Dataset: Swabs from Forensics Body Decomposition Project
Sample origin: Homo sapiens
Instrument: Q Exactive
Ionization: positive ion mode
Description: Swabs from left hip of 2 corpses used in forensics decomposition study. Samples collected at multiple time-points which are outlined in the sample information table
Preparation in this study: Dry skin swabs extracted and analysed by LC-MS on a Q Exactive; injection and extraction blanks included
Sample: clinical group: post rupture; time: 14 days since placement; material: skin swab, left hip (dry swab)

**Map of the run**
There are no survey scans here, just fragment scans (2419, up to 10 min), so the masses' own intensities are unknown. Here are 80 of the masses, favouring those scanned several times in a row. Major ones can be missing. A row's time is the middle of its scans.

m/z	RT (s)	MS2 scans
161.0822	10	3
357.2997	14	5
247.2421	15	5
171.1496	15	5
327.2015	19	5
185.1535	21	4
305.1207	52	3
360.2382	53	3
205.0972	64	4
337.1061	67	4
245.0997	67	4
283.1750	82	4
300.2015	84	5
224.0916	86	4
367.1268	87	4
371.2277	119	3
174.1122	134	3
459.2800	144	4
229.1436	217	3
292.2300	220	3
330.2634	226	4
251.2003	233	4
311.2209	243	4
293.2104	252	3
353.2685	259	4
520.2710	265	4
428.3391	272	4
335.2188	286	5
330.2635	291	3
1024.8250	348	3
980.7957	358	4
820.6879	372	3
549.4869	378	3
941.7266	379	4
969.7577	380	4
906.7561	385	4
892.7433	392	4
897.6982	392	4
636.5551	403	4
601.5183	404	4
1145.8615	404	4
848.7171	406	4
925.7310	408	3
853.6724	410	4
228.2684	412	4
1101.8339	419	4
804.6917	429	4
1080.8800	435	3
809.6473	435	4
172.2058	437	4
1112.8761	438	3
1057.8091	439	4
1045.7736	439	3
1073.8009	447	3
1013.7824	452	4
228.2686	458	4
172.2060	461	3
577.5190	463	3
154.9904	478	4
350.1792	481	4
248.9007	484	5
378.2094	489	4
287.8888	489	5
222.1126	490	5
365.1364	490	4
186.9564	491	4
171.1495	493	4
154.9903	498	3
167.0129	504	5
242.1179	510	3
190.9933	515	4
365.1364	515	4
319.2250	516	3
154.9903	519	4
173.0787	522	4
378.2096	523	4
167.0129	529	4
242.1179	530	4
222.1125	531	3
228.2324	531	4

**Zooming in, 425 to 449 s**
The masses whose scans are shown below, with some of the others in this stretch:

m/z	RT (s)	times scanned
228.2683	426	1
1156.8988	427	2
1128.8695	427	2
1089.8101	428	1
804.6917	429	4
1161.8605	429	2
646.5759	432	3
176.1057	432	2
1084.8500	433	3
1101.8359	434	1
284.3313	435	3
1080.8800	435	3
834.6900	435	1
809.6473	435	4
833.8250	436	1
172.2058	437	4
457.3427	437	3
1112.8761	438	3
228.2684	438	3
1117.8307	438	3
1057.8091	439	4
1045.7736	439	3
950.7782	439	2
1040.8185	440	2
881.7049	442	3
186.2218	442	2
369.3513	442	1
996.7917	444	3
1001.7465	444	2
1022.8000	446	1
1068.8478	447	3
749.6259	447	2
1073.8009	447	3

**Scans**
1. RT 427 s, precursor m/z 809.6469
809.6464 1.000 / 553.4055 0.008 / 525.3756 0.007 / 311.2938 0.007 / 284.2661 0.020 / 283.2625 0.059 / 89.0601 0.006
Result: [M+Na]+ of C46H90O9; a weak lead is CCCCCCCCCCCCCCCCCC(=O)OCCOCCOCCOCCOCCOCCOC(=O)CCCCCCCCCCCCCCC or something close to it. Another ion of the same compound would help confirm this.
Fragment ions: 283.2625 C18H35O2+; 311.2938 C20H39O2+; 525.3756 C28H54NaO7+; 809.6464 C46H90NaO9+ precursor

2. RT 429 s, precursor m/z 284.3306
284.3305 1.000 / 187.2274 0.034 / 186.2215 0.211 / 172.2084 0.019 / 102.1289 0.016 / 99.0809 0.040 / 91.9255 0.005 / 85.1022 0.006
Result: Ion formula probably C19H42N+. The call may need more than this one scan.
Fragment ions: 102.1289 C6H16N+ loss of C13H26; 186.2215 C12H28N+ loss of C7H14; 284.3305 C19H42N+ precursor

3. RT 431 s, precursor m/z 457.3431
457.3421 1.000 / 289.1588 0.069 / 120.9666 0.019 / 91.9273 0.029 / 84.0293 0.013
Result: Ion formula probably C24H51NaO4P+. A better scan would help confirm this.

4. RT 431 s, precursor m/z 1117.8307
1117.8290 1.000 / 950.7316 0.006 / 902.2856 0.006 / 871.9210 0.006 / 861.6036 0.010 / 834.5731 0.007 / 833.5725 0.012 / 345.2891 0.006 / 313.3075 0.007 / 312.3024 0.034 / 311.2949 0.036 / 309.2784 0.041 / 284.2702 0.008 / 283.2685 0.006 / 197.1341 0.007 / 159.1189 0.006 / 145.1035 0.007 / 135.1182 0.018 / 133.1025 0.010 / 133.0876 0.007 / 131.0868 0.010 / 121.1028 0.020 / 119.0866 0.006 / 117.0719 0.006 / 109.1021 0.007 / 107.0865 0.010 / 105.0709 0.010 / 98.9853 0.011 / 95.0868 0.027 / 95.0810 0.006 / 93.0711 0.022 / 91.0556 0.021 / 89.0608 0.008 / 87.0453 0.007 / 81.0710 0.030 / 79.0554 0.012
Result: Low-mass fragments fit 119.0866 C9H11+, 109.1021 C8H13+, 107.0865 C8H11+, 105.0709 C8H9+.

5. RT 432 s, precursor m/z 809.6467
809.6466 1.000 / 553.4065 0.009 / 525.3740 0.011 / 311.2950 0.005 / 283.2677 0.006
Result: Ion formula probably C46H90NaO9+. Another ion of the same compound would help confirm this.

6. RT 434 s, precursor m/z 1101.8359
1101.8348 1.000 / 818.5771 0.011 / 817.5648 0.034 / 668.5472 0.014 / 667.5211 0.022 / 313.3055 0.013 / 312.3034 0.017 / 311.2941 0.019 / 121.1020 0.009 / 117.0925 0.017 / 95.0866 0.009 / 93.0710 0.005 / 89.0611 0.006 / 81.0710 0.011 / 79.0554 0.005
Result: Low-mass fragments fit 95.0866 C7H11+.

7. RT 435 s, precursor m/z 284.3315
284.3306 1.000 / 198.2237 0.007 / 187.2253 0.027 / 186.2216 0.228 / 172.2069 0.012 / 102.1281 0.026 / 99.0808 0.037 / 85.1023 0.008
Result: Ion formula probably C19H42N+.
Fragment ions: 102.1281 C6H16N+ loss of C13H26; 172.2069 C11H26N+ loss of C8H16; 186.2216 C12H28N+ loss of C7H14; 284.3306 C19H42N+ precursor

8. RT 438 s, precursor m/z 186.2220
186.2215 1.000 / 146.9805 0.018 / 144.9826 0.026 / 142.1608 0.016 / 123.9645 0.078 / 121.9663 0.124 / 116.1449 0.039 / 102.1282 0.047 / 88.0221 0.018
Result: Ion formula probably C12H28N+. May be an in-source fragment.

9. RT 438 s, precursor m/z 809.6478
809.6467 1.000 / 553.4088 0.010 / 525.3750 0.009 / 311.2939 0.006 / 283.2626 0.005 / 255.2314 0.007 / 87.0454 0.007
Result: [M+Na]+ of C46H90O9; a weak lead is CCCCCCCCCCCCCCCCCC(=O)OCCOCCOCCOCCOCCOCCOC(=O)CCCCCCCCCCCCCCC or something close to it. Another ion of the same compound would help confirm this.
Fragment ions: 255.2314 C16H31O2+; 283.2626 C18H35O2+; 311.2939 C20H39O2+; 525.3750 C28H54NaO7+; 553.4088 C30H58NaO7+; 809.6467 C46H90NaO9+ precursor

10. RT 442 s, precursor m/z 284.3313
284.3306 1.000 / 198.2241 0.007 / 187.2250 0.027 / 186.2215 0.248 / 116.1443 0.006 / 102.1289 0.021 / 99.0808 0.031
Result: Ion formula probably C19H42N+.
Fragment ions: 102.1289 C6H16N+ loss of C13H26; 186.2215 C12H28N+ loss of C7H14; 284.3306 C19H42N+ precursor

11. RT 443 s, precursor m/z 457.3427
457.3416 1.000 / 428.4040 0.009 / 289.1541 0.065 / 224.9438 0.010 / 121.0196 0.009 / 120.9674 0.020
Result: Ion formula probably C24H51NaO4P+. A better scan would help confirm this.
Candidates for C24H51O4P [M+Na]+, with the chance of each: 0.24 didodecyl hydrogen phosphate, CCCCCCCCCCCCOP(=O)(O)OCCCCCCCCCCCC; 0.06 Tris(2-ethylhexyl)phosphate, CCCCC(CC)COP(=O)(OCC(CC)CCCC)OCC(CC)CCCC; 0.04 tetracosyl dihydrogen phosphate, CCCCCCCCCCCCCCCCCCCCCCCCOP(=O)(O)O; 0.66 other
Fragment ions: 289.1541 C12H27NaO4P+ loss of C12H24; 457.3416 C24H51NaO4P+ precursor

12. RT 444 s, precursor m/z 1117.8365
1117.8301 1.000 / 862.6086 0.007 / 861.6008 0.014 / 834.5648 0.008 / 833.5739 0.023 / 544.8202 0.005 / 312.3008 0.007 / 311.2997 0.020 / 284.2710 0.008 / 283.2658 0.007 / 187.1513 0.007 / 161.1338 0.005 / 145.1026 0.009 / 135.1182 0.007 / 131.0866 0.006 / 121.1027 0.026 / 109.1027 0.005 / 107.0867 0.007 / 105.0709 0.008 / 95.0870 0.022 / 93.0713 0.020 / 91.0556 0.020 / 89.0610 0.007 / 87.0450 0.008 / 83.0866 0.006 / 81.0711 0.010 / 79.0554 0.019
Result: Low-mass fragments fit 131.0866 C10H11+, 105.0709 C8H9+, 87.0450 C4H7O2+, 83.0866 C6H11+.

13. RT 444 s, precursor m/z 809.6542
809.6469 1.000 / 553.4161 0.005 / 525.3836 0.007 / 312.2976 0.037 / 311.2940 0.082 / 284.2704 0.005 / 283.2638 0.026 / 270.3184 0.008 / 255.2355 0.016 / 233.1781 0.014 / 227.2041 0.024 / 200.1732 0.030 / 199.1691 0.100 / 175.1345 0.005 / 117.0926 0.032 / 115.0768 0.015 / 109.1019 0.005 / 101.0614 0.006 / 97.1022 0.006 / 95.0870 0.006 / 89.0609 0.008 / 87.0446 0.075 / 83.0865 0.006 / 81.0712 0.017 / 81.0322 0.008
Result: Low-mass fragments fit 109.1019 C8H13+, 97.1022 C7H13+, 87.0446 C4H7O2+, 83.0865 C6H11+.

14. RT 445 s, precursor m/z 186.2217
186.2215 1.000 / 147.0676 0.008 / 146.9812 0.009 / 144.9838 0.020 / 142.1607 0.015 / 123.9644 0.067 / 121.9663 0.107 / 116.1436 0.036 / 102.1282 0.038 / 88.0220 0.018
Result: Ion formula probably C12H28N+. May be an in-source fragment.

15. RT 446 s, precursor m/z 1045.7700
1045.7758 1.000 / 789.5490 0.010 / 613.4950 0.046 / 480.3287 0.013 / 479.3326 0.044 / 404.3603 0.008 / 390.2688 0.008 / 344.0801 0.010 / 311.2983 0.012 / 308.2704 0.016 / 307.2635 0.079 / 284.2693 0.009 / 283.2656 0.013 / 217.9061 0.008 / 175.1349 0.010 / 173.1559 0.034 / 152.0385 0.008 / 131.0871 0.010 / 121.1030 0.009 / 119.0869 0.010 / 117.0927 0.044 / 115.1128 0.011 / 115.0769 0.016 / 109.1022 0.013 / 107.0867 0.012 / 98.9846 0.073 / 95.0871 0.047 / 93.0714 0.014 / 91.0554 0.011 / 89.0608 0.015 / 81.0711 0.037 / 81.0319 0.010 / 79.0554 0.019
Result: Low-mass fragments fit 115.1128 C7H15O+, 109.1022 C8H13+.

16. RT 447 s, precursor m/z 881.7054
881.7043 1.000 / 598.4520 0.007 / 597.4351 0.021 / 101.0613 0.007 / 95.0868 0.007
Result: Ion formula probably C50H98NaO10+. A better scan would help confirm this.
Candidates for C50H98O10 [M+Na]+, with the chance of each: 0.26 CCCCCCCCCCCCCCCCCC(=O)OCCOCCOCCOCCOCCOCCOCCOC(=O)CCCCCCCCCCCCCCCCC; 0.07 CCCCCCCCCCCCCCCCCC(=O)OCC(COCCOCCOCCOCCOCCOC)OC(=O)CCCCCCCCCCCCCCCCC; 0.67 other
Fragment ions: 597.4351 C32H62NaO8+; 881.7043 C50H98NaO10+ precursor

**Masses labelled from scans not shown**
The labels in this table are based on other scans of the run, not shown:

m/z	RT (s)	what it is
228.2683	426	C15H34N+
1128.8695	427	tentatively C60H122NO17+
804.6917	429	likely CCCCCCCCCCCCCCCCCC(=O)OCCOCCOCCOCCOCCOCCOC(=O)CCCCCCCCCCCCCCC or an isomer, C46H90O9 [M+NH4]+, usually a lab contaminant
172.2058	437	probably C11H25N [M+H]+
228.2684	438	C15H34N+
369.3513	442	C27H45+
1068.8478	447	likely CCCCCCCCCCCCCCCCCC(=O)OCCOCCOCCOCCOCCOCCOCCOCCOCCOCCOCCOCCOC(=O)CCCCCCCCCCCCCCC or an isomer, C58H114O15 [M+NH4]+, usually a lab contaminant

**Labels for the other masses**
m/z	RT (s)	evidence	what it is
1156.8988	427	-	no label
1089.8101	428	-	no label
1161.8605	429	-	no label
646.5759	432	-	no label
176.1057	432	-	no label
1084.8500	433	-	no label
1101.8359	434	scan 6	no label
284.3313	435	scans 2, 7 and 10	tentatively C19H42N+
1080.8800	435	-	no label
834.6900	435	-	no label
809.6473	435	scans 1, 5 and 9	tentatively CCCCCCCCCCCCCCCCCC(=O)OCCOCCOCCOCCOCCOCCOC(=O)CCCCCCCCCCCCCCC or an isomer, C46H90O9 [M+Na]+, usually a lab contaminant
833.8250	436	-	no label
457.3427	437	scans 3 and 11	tentatively C24H51NaO4P+
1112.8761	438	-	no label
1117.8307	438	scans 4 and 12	no label
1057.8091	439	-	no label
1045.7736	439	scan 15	no label
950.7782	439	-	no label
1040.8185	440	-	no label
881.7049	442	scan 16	tentatively C50H98NaO10+
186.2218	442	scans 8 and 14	tentatively C12H28N+
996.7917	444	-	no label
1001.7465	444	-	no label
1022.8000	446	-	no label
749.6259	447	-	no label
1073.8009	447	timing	probably [M+Na]+ of the molecule that gives 1068.8478 (C58H114O15), usually a lab contaminant

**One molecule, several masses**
- At 447 s, 2 masses probably come from one molecule, likely CCCCCCCCCCCCCCCCCC(=O)OCCOCCOCCOCCOCCOCCOCCOCCOCCOCCOCCOCCOC(=O)CCCCCCCCCCCCCCC or an isomer (C58H114O15), usually a lab contaminant: 1068.8478 [M+NH4]+ and 1073.8009 [M+Na]+.